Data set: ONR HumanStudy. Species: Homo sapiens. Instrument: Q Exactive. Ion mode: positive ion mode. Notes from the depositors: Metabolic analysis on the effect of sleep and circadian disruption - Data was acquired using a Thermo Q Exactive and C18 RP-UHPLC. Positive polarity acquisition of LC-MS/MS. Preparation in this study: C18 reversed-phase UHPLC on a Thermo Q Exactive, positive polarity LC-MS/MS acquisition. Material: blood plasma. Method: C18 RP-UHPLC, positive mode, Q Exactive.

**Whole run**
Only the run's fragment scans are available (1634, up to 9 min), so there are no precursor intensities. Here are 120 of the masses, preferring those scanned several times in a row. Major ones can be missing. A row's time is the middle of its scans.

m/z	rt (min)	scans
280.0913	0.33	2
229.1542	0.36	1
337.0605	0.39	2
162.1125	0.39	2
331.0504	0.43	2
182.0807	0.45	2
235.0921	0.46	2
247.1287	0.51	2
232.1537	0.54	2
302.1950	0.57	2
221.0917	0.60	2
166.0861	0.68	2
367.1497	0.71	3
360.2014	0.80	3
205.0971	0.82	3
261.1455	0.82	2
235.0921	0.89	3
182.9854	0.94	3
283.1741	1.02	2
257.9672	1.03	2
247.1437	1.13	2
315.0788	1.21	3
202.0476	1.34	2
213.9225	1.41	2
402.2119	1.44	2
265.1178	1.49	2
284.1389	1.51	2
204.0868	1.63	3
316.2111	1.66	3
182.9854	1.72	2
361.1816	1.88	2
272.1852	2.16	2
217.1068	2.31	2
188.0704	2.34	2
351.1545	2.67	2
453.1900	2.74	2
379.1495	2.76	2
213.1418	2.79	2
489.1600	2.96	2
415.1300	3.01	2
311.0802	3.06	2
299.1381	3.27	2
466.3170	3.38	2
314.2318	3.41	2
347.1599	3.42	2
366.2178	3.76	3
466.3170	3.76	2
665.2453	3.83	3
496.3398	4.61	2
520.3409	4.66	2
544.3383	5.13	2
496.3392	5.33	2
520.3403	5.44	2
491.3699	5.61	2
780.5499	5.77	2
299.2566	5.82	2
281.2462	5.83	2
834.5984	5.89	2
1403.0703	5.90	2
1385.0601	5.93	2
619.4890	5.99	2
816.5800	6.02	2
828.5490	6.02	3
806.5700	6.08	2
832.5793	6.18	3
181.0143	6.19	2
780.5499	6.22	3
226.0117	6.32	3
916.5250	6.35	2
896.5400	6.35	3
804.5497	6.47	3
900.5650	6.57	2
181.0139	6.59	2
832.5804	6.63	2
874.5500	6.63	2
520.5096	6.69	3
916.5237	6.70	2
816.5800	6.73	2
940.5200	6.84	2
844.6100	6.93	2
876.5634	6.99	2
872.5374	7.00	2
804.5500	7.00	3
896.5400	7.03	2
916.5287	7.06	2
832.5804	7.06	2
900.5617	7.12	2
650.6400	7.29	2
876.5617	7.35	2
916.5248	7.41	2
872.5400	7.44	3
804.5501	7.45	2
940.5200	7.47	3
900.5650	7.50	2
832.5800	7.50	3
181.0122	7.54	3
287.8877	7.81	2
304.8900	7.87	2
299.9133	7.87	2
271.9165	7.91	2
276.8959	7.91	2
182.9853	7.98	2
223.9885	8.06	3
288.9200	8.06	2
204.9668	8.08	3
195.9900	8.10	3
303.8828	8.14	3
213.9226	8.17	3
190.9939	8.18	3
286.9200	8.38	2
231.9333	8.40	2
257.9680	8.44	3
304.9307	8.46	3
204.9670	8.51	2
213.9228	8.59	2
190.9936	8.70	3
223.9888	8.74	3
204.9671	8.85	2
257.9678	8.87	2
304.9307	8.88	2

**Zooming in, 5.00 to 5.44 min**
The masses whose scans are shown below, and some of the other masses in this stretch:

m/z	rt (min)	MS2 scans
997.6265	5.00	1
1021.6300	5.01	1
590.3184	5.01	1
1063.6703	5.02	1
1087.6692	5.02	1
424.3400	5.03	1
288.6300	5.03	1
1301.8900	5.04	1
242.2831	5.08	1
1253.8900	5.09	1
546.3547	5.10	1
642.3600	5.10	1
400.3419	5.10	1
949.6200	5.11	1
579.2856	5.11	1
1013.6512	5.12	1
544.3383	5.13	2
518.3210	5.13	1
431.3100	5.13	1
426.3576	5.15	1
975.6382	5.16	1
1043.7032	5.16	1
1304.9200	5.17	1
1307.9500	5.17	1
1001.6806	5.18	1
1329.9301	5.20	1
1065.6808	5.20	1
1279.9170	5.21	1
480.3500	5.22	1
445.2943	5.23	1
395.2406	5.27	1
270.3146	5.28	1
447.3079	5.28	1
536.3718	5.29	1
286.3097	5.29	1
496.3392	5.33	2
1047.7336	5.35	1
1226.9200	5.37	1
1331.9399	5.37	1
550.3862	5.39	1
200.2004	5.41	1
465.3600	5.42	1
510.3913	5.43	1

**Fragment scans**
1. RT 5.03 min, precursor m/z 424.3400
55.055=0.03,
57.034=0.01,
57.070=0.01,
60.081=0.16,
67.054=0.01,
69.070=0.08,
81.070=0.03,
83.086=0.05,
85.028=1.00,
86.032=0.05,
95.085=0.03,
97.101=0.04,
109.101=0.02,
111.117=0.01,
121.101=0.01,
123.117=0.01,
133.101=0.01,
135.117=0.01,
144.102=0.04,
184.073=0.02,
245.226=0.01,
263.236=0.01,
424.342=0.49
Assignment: Composition C25H46NO4+; not identified further. Estimated probability 1.00.
Fragment ions: 60.081: C3H10N+ | 69.070: C5H9+ | 83.086: C6H11+ | 85.028: C4H5O2+ | 424.342: C25H46NO4+ precursor

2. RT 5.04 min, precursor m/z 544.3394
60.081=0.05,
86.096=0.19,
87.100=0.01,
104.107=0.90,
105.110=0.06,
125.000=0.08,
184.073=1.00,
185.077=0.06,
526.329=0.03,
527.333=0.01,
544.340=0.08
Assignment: Lipid: LPC 20:4 (C28H50NO7P, [M+H]+). Double-bond position and branching are not determined.
Fragment ions: 60.081: C3H10N+ | 86.096: C5H12N+ | 104.107: C5H14NO+ | 125.000: C2H6O4P+ | 184.073: C5H15NO4P+ | 544.340: C28H51NO7P+ precursor

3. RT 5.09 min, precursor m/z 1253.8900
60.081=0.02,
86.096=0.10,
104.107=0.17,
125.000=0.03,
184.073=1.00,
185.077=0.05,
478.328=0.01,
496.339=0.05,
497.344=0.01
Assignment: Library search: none. No formula scored well. Low-mass fragments fit 104.107 C5H14NO+, 86.096 C5H12N+. Commonly read as 104.107 (choline), though other structures fit.

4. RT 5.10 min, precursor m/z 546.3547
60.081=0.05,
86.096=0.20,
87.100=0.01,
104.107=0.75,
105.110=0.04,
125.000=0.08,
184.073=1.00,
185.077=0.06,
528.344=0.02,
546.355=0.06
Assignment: Level 3: LPC 20:3 | C28H52NO7P | [M+H]+.
Fragment ions: 60.081: C3H10N+ | 86.096: C5H12N+ | 104.107: C5H14NO+ | 125.000: C2H6O4P+ | 184.073: C5H15NO4P+ | 546.355: C28H53NO7P+ precursor

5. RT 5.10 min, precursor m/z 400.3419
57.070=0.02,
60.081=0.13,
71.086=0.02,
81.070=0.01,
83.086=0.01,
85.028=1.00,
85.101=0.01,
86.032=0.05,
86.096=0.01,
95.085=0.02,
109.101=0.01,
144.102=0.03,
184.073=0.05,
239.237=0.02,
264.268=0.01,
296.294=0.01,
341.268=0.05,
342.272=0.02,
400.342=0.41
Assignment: Composition C23H46NO4+; not identified further. Estimated probability 1.00. Class: Fatty Acyls.
Fragment ions: 60.081: C3H10N+ | 85.028: C4H5O2+ | 341.268: C20H37O4+ (loss of C3H9N) | 400.342: C23H46NO4+ precursor

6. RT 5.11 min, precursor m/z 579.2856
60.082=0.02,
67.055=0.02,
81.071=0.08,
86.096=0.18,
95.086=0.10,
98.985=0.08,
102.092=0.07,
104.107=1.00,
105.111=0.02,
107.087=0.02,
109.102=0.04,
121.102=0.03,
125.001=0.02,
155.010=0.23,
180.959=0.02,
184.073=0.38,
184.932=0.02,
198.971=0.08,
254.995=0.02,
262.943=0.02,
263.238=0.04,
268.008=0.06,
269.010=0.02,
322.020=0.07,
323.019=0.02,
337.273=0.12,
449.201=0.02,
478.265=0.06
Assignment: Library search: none. No formula scored well. Low-mass fragments fit 104.107 C5H14NO+, 102.092 C5H12NO+, 95.086 C7H11+, 86.096 C5H12N+, 81.071 C6H9+. Commonly read as 104.107 (choline), though other structures fit.

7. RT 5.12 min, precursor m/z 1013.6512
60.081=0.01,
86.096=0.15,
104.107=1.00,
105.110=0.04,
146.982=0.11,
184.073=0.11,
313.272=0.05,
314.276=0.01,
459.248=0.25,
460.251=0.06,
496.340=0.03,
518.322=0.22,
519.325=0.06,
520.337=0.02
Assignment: Composition C48H100N2NaO14P2+; not identified further. Estimated probability 0.99. Class: Glycerophospholipids.
Fragment ions: 86.096: C5H12N+ | 104.107: C5H14NO+ | 146.982: C2H5NaO4P+

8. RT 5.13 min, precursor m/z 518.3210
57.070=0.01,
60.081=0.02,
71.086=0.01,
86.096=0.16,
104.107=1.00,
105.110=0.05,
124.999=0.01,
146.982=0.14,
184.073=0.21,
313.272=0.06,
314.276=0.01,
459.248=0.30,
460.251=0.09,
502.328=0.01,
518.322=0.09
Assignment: Lipid LPC 16:0 (C24H50NO7P, [M+Na]+), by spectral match.
Fragment ions: 57.070: C4H9+ | 60.081: C3H10N+ | 71.086: C5H11+ | 86.096: C5H12N+ | 104.107: C5H14NO+ | 146.982: C2H5NaO4P+ | 313.272: C19H37O3+ | 459.248: C21H41NaO7P+ (loss of C3H9N) | 518.322: C24H50NNaO7P+ precursor

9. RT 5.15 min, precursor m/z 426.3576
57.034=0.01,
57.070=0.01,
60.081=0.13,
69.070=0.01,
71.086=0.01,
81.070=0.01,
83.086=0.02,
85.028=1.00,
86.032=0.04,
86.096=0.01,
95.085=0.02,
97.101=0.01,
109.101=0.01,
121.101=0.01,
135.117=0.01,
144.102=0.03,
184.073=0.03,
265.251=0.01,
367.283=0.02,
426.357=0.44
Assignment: Composition C25H48NO4+; not identified further. Estimated probability 1.00. Class: Fatty Acyls.
Fragment ions: 60.081: C3H10N+ | 85.028: C4H5O2+ | 426.357: C25H48NO4+ precursor

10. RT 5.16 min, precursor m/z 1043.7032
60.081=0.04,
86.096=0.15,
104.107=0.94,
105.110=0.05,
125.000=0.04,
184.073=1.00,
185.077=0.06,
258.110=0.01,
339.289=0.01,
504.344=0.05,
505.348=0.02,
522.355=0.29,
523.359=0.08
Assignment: Composition C52H105N2O14P2+; not identified further. Estimated probability 0.99. Class: Glycerophospholipids.
Fragment ions: 86.096: C5H12N+ | 104.107: C5H14NO+ | 125.000: C2H6O4P+ | 184.073: C5H15NO4P+

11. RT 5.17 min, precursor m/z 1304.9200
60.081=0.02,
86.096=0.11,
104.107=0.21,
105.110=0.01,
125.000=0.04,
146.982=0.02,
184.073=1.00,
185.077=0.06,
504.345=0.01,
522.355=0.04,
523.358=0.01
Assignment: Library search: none. No formula scored well. Low-mass fragments fit 104.107 C5H14NO+, 86.096 C5H12N+. Commonly read as 104.107 (choline), though other structures fit.

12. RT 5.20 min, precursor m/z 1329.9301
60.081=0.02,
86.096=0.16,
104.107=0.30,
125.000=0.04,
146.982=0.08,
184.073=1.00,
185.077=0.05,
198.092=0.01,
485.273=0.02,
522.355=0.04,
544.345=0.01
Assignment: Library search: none. No formula scored well. Low-mass fragments fit 104.107 C5H14NO+, 86.096 C5H12N+. Commonly read as 104.107 (choline), though other structures fit.

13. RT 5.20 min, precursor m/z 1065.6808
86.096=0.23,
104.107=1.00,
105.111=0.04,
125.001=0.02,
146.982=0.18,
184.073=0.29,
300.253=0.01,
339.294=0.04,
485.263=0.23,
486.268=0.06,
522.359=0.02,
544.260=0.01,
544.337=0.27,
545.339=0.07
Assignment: Composition C52H104N2NaO14P2+; not identified further. Estimated probability 0.99. Class: Glycerophospholipids.
Fragment ions: 86.096: C5H12N+ | 104.107: C5H14NO+ | 146.982: C2H5NaO4P+

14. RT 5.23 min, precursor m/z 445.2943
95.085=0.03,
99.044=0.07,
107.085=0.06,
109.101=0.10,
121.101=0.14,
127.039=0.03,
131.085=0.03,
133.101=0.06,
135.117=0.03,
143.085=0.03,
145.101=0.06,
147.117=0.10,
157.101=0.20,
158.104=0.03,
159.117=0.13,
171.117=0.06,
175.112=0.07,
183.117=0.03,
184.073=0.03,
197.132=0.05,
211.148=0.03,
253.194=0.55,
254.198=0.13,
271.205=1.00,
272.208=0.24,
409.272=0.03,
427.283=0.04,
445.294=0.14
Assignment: Ion C27H41O5+, likely [M+H]+ of C27H40O5; structure open. Estimated probability 0.98. Class: Steroids and steroid derivatives.
Fragment ions: 99.044: C5H7O2+ | 107.085: C8H11+ | 109.101: C8H13+ | 121.101: C9H13+ | 133.101: C10H13+ | 145.101: C11H13+ | 147.117: C11H15+ | 157.101: C12H13+ | 159.117: C12H15+ | 171.117: C13H15+ | 175.112: C12H15O+ | 197.132: C15H17+ | 253.194: C19H25+ (loss of C8H16O5) | 271.205: C19H27O+ (loss of C8H14O4) | 445.294: C27H41O5+ precursor

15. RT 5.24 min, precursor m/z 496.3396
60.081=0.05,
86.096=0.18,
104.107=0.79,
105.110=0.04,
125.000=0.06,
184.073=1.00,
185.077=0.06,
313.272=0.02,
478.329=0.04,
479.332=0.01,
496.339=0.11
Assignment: [M+H]+ of LPC 16:0, C24H50NO7P (rule-based lipid annotation).
Fragment ions: 60.081: C3H10N+ | 86.096: C5H12N+ | 104.107: C5H14NO+ | 125.000: C2H6O4P+ | 184.073: C5H15NO4P+ | 478.329: C24H49NO6P+ (loss of H2O) | 496.339: C24H51NO7P+ precursor

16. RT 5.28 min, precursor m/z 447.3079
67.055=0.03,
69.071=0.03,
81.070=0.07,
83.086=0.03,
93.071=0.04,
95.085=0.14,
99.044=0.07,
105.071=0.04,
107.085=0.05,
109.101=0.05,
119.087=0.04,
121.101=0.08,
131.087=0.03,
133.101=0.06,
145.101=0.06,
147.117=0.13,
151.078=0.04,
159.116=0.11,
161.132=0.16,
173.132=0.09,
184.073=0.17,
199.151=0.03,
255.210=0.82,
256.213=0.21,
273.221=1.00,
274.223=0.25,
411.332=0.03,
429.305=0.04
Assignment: Ion C27H43O5+, likely [M+H]+ of C27H42O5; structure open. Estimated probability 0.93.
Fragment ions: 81.070: C6H9+ | 95.085: C7H11+ | 99.044: C5H7O2+ | 107.085: C8H11+ | 109.101: C8H13+ | 121.101: C9H13+ | 133.101: C10H13+ | 145.101: C11H13+ | 147.117: C11H15+ | 159.116: C12H15+ | 161.132: C12H17+ | 173.132: C13H17+ | 255.210: C19H27+ (loss of C8H16O5) | 273.221: C19H29O+ (loss of C8H14O4)
Ranked candidates for C27H42O5 [M+H]+: 0.10 CC1COC2(OC3CC4C5CCC6CC(O)CCC6(C)C5CCC4(C)C3C2C)C(O)C1=O | 0.07 CC1C2C(CC3C4CCC5CC(O)CCC5(C)C4CCC32C)OC12CCC(C(=O)O)CO2 (in silico) | 0.83 not listed

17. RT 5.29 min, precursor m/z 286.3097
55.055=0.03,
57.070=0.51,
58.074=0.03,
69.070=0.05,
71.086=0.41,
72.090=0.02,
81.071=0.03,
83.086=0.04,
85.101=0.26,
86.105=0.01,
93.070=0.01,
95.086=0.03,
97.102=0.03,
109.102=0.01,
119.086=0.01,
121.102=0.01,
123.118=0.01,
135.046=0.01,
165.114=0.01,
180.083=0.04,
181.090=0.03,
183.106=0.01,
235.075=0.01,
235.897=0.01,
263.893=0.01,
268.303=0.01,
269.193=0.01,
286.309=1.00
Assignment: Composition C18H40NO+; not identified further. Estimated probability 1.00.
Fragment ions: 55.055: C4H7+ | 57.070: C4H9+ | 69.070: C5H9+ | 71.086: C5H11+ | 81.071: C6H9+ | 83.086: C6H11+ | 85.101: C6H13+ | 95.086: C7H11+ | 97.102: C7H13+ | 286.309: C18H40NO+ precursor

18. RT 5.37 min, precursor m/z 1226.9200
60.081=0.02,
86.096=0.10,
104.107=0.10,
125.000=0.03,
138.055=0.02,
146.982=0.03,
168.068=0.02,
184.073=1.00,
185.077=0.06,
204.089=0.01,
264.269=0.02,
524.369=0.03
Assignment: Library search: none. No formula scored well. Low-mass fragments fit 104.107 C5H14NO+, 86.096 C5H12N+.

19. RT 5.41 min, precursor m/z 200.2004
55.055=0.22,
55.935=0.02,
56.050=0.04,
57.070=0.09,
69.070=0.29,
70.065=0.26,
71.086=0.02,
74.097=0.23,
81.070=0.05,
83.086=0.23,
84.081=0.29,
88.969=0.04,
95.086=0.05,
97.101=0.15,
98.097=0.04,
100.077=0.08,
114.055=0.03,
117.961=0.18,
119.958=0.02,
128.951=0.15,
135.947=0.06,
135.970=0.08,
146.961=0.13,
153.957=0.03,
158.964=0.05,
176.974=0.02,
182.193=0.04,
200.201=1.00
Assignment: Ion C12H26NO+, likely [M+H]+ of C12H25NO; structure open. Estimated probability 0.94.
Fragment ions: 55.055: C4H7+ (loss of C8H19NO) | 56.050: C3H6N+ (loss of C9H20O) | 57.070: C4H9+ (loss of C8H17NO) | 69.070: C5H9+ (loss of C7H17NO) | 70.065: C4H8N+ (loss of C8H18O) | 71.086: C5H11+ (loss of C7H15NO) | 74.097: C4H12N+ (loss of C8H14O) | 81.070: C6H9+ | 83.086: C6H11+ (loss of C6H15NO) | 84.081: C5H10N+ (loss of C7H16O) | 95.086: C7H11+ | 97.101: C7H13+ (loss of C5H13NO) | 98.097: C6H12N+ (loss of C6H14O) | 100.077: C5H10NO+ (loss of C7H16) | 200.201: C12H26NO+ precursor

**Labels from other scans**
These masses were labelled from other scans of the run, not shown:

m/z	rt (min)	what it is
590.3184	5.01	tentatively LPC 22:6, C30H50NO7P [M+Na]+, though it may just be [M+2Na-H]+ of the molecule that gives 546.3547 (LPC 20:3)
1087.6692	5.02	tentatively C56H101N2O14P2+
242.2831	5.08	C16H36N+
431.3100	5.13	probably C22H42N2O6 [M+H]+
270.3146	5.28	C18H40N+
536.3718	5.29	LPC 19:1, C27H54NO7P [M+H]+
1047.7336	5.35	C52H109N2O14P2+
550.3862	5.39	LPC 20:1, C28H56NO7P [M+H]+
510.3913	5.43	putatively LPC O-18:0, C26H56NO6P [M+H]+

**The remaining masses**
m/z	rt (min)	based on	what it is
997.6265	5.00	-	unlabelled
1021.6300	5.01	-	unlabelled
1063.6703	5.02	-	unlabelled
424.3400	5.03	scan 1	C25H46NO4+
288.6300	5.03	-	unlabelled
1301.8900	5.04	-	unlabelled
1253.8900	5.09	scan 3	unlabelled
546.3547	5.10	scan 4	LPC 20:3, C28H52NO7P [M+H]+
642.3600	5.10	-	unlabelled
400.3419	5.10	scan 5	C23H46NO4+
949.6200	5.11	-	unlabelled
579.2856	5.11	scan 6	unlabelled
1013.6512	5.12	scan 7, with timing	probably [2M+Na]+ of the molecule that gives 518.3210 (putatively LPC 16:0)
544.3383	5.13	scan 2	LPC 20:4, C28H50NO7P [M+H]+
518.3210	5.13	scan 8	putatively LPC 16:0, C24H50NO7P [M+Na]+
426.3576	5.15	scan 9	C25H48NO4+
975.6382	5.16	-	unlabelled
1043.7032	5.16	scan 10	C52H105N2O14P2+
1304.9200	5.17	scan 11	unlabelled
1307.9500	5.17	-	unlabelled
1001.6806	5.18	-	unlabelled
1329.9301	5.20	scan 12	unlabelled
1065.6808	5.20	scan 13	C52H104N2NaO14P2+
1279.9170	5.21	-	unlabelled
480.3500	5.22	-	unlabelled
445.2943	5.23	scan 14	probably C27H40O5 [M+H]+
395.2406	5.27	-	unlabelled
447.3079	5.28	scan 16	probably C27H42O5 [M+H]+
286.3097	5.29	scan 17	C18H40NO+
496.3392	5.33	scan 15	LPC 16:0, C24H50NO7P [M+H]+
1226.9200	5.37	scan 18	unlabelled
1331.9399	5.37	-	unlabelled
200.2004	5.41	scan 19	probably C12H25NO [M+H]+
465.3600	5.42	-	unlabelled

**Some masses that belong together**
- At 5.13 min, 2 masses probably come from one molecule, putatively LPC 16:0 (C24H50NO7P): 518.3210 [M+Na]+ and 1013.6512 [2M+Na]+.